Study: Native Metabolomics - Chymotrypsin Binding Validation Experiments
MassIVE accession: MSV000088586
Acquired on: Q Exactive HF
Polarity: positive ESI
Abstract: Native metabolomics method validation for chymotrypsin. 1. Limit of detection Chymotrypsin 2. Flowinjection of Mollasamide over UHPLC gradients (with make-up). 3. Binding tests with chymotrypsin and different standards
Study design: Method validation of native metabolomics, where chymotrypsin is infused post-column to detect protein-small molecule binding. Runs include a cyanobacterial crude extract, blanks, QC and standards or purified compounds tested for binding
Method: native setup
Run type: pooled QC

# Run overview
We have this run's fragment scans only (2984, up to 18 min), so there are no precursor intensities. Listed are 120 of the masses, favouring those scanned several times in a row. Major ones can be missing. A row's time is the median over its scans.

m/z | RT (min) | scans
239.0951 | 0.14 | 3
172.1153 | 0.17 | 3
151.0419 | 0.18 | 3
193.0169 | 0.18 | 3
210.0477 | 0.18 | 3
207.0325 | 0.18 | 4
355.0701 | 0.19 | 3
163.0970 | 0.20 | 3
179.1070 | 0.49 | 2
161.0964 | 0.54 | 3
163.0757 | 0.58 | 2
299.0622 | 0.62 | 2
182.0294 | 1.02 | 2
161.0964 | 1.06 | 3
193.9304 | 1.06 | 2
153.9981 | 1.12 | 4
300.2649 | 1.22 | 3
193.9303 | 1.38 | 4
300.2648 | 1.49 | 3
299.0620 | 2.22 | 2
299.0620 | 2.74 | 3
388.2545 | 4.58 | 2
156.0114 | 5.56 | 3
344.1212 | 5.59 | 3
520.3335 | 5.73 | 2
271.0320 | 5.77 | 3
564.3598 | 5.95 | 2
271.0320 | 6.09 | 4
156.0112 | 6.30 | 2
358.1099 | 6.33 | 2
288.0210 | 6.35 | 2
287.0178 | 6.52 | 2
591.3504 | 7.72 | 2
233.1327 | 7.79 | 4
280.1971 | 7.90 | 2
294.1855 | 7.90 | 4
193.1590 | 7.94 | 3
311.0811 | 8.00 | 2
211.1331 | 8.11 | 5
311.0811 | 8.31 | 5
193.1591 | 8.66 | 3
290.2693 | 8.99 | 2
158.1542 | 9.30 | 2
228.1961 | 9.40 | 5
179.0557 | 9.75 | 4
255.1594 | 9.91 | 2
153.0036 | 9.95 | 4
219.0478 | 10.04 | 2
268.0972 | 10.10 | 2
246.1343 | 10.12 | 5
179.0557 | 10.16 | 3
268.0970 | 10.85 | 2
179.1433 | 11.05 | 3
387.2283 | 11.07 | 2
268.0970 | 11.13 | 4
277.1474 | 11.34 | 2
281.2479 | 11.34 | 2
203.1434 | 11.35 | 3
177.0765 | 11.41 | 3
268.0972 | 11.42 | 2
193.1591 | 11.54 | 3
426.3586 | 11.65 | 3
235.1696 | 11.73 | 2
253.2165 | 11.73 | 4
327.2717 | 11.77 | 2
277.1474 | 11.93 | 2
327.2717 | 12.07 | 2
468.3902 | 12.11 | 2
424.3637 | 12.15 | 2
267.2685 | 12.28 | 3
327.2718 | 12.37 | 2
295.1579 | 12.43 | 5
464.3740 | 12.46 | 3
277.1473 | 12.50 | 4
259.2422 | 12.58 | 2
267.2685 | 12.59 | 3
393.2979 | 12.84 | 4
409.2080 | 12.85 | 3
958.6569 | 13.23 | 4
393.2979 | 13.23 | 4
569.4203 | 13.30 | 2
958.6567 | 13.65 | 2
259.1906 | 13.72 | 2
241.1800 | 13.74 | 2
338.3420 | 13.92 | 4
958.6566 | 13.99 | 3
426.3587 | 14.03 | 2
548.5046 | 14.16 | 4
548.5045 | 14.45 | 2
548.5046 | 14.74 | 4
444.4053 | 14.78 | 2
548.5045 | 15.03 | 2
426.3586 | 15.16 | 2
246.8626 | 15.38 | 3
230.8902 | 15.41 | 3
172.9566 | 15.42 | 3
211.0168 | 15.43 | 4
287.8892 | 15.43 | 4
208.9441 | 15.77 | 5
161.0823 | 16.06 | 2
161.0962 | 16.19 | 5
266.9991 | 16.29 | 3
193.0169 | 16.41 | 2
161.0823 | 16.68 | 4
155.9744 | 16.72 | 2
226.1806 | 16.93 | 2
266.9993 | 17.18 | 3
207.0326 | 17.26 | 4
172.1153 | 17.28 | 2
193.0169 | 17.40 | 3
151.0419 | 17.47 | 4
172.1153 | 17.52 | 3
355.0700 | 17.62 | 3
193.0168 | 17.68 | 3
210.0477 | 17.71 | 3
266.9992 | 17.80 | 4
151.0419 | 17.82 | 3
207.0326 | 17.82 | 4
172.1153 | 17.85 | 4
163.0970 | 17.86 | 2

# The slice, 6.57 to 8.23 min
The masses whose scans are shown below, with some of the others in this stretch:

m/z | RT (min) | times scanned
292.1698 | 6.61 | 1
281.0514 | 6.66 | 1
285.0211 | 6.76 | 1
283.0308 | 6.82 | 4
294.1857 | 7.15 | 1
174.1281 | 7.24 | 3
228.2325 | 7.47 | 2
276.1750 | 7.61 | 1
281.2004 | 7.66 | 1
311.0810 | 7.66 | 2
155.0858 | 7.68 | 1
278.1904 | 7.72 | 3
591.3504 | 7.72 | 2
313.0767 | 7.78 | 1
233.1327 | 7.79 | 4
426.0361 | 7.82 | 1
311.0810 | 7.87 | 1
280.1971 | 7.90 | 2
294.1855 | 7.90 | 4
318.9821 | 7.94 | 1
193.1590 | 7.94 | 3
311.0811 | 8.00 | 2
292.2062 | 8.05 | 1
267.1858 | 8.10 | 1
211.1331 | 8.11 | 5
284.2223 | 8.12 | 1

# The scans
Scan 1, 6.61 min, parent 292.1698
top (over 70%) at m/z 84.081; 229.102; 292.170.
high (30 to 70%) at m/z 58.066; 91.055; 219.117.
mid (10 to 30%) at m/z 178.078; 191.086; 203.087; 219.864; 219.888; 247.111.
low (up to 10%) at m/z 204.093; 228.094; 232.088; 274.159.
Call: C20H22NO+; most likely C20H21NO as [M+H]+. No structure assigned.
Structure candidates for C20H21NO [M+H]+, most likely first: 24% CN(C)CCC=C1c2ccccc2C2OC2c2ccccc21 | 14% CN(C)CCC=C1c2ccccc2CC(=O)c2ccccc21 (in silico) | 62% other

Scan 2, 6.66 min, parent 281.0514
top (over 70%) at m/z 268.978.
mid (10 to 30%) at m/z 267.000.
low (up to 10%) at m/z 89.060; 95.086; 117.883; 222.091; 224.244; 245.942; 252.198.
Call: Likely siloxane background ion. A better scan would help confirm this.

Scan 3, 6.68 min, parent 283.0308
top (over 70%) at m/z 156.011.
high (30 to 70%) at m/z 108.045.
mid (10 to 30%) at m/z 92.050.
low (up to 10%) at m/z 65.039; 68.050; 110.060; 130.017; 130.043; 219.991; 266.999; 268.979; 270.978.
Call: C12H12ClN2O2S+; most likely C12H11ClN2O2S as [M+H]+. No structure assigned. Class: Benzene and substituted derivatives.
Structure candidates for C12H11ClN2O2S [M+H]+, most likely first: 8% 4-amino-N-(2-chlorophenyl)benzenesulfonamide, Nc1ccc(S(=O)(=O)Nc2ccccc2Cl)cc1 | 7% 4-amino-N-(4-chlorophenyl)benzenesulfonamide, Nc1ccc(S(=O)(=O)Nc2ccc(Cl)cc2)cc1 | 6% 4-amino-N-(3-chlorophenyl)benzenesulfonamide, Nc1ccc(S(=O)(=O)Nc2cccc(Cl)c2)cc1 | 79% other

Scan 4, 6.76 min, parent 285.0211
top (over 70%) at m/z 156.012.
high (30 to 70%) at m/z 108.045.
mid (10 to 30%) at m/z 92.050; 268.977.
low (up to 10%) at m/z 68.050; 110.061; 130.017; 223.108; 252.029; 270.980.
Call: [M+H]+, C10H9ClN4O2S, Nc1ccc(S(=O)(=O)Nc2ccc(Cl)nn2)cc1, Sulfachloropyridazine [level 2] No standard was run, so an isomer is possible.

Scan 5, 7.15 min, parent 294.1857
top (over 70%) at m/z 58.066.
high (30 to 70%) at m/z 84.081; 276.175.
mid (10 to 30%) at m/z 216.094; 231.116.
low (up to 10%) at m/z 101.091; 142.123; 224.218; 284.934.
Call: Losses from the precursor: H2O to 276.175. [M+H]+ of C20H23NO; best candidate, uncertain: E-10-Hydroxyamitriptyline, CN(C)CCC=C1c2ccccc2CC(O)c2ccccc21.
Structure candidates for C20H23NO [M+H]+, most likely first: 69% E-10-Hydroxyamitriptyline, CN(C)CCC=C1c2ccccc2CC(O)c2ccccc21 | 7% CN(C)CCCC1(O)c2ccccc2C=Cc2ccccc21 | 24% other

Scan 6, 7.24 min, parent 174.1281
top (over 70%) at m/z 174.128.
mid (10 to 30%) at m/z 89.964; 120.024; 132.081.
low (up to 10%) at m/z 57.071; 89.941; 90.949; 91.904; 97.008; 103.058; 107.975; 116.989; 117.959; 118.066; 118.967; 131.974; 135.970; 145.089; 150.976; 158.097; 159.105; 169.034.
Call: Losses from the precursor: C3H6 to 132.081, C4H8 to 118.066. Likely 2,2,4-Trimethyl-1,2-dihydroquinoline, CC1=CC(C)(C)Nc2ccccc21 (C12H15N, [M+H]+).
Structure candidates for C12H15N [M+H]+, most likely first: 71% 2,2,4-Trimethyl-1,2-dihydroquinoline, CC1=CC(C)(C)Nc2ccccc21 | 6% 3-tert-butyl-1H-indole, CC(C)(C)c1c[nH]c2ccccc12 | 4% 2-tert-butyl-3H-indole, CC(C)(C)C1=Nc2ccccc2C1 | 19% other

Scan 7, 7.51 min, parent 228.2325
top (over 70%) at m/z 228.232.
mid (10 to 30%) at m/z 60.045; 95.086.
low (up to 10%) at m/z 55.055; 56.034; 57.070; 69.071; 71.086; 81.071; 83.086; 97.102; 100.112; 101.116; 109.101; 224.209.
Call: C14H30NO+; most likely C14H29NO as [M+H]+. No structure assigned.
Structure candidates for C14H29NO [M+H]+, most likely first: 7% 2-aminotetradec-3-en-1-ol, CCCCCCCCCCC=CC(N)CO | 93% other

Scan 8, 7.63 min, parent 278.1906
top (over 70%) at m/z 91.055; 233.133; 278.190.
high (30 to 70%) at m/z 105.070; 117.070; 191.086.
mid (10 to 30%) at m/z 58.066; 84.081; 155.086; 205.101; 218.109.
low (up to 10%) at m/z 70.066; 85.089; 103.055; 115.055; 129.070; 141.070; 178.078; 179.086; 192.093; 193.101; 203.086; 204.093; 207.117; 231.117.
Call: Composition C20H24N+; not identified further.

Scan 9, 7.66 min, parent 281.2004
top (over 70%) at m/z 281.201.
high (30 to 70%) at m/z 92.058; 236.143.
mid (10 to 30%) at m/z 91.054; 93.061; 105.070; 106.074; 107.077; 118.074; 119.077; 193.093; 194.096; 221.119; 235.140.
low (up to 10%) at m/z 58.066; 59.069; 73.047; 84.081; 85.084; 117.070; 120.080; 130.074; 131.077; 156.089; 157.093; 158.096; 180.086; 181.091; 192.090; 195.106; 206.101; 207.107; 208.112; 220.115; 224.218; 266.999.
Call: Losses from the precursor: C2H7N to 236.143. Fragments with one fitting formula: 117.070 C9H9+, 105.070 C8H9+, 91.054 C7H7+, 84.081 C5H10N+. Possible markers: 91.054 (benzyl or tropylium).

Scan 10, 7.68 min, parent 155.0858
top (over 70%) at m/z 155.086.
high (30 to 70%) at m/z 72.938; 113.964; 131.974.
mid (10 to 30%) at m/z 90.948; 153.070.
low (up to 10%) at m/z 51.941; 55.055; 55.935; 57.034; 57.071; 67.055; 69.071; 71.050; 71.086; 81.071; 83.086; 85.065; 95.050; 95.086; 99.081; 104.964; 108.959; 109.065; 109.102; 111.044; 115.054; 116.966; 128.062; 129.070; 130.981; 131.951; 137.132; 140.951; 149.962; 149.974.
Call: Tentative composition C12H11+. Possibly formed in the source. Much of the strong signal is not assigned to this ion.

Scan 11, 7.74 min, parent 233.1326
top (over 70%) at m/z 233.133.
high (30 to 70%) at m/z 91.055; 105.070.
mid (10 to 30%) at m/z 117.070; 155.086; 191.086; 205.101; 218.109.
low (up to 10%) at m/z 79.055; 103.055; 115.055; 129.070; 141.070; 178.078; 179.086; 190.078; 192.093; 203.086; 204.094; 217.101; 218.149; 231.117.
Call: Composition C18H17+; not identified further.
Structure candidates, most likely first: 11% C=CC=C1c2ccccc2CCc2ccccc21 as [M+H]+ | 3% OCCC=C1c2ccccc2CCc2ccccc21 as [M+H-H2O]+ | 86% other

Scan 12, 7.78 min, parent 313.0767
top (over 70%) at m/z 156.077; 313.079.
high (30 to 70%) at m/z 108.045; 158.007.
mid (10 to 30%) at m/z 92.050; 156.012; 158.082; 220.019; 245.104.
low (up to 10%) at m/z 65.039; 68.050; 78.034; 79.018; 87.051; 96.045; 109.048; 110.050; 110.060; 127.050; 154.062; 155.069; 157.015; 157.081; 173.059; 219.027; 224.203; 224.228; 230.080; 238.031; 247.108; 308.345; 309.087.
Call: Fragments with one fitting formula: 158.082 C7H12NO3+, 156.077 C6H10N3O2+, 110.060 C6H8NO+, 108.045 C6H6NO+, 92.050 C6H6N+. Ranked ion formulas (unconfirmed): C12H14FN4O3S+, score 0.26.

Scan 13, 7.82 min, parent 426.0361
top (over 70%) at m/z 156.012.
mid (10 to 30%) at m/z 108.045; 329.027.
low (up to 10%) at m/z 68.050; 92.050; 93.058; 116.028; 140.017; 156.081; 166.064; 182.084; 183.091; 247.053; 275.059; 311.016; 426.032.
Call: C15H16N5O4S3+; most likely C15H15N5O4S3 as [M+H]+. No structure assigned.
Structure candidates for C15H15N5O4S3 [M+H]+, most likely first: 22% Cc1nnc(NS(=O)(=O)c2ccc(NS(=O)(=O)c3ccc(N)cc3)cc2)s1 (in silico) | 78% other

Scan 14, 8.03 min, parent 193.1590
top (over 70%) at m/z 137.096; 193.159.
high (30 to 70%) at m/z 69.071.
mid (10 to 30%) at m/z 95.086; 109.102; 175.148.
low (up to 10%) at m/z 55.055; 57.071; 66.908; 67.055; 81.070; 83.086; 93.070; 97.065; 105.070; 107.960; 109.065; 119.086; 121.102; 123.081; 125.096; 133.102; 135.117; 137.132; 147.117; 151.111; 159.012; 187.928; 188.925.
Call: Losses from the precursor: H2O to 175.148, C4H8 to 137.096. [M+H]+ of C13H20O; best candidate, uncertain: Ionone, CC(=O)C=CC1C(C)=CCCC1(C)C.
Structure candidates for C13H20O [M+H]+, most likely first: 54% Ionone, CC(=O)C=CC1C(C)=CCCC1(C)C | 6% Cycloionone, CC1=CC=C2C(C)(C)CCCC2(C)O1 | 40% other

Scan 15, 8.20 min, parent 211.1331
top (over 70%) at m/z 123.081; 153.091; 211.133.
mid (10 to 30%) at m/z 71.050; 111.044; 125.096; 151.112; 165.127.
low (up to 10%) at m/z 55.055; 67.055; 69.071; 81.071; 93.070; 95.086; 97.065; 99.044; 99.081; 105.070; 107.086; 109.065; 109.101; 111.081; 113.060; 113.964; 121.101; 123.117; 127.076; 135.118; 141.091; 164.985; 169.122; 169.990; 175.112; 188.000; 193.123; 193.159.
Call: Losses from the precursor: CH2O2 to 165.127, C2H4O2 to 151.112. C12H19O3+; most likely C12H18O3 as [M+H]+. No structure assigned.

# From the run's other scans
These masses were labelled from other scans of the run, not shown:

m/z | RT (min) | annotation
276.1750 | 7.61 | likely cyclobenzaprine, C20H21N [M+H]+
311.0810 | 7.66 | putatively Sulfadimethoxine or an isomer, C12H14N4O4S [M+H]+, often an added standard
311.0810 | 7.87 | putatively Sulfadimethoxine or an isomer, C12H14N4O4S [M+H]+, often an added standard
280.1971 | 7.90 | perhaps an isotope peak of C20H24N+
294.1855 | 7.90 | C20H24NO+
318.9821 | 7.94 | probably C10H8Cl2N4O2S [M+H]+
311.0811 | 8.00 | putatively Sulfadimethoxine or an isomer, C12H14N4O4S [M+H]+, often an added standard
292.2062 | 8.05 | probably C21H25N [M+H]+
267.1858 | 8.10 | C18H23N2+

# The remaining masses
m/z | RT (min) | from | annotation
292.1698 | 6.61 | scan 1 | probably C20H21NO [M+H]+
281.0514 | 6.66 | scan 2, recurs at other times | probably a siloxane background ion (perhaps background, or a peak's tail)
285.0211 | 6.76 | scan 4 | putatively Sulfachloropyridazine, C10H9ClN4O2S [M+H]+, often an added standard
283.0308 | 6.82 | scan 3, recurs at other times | probably C12H11ClN2O2S [M+H]+ (perhaps background, or a peak's tail)
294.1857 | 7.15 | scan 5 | tentatively E-10-Hydroxyamitriptyline, C20H23NO [M+H]+
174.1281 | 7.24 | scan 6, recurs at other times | likely 2,2,4-Trimethyl-1,2-dihydroquinoline, C12H15N [M+H]+, usually a lab contaminant (perhaps background, or a peak's tail)
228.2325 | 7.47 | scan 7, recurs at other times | probably C14H29NO [M+H]+ (perhaps background, or a peak's tail)
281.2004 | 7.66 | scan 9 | not assigned
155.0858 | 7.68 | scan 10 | tentatively C12H11+ (the spectrum may be mixed)
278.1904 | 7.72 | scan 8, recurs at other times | C20H24N+ (perhaps background, or a peak's tail)
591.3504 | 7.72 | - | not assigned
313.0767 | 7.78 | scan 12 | not assigned
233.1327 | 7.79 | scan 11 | C18H17+
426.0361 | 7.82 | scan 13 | probably C15H15N5O4S3 [M+H]+
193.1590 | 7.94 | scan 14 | tentatively Ionone, C13H20O [M+H]+
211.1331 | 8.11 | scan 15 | probably C12H18O3 [M+H]+
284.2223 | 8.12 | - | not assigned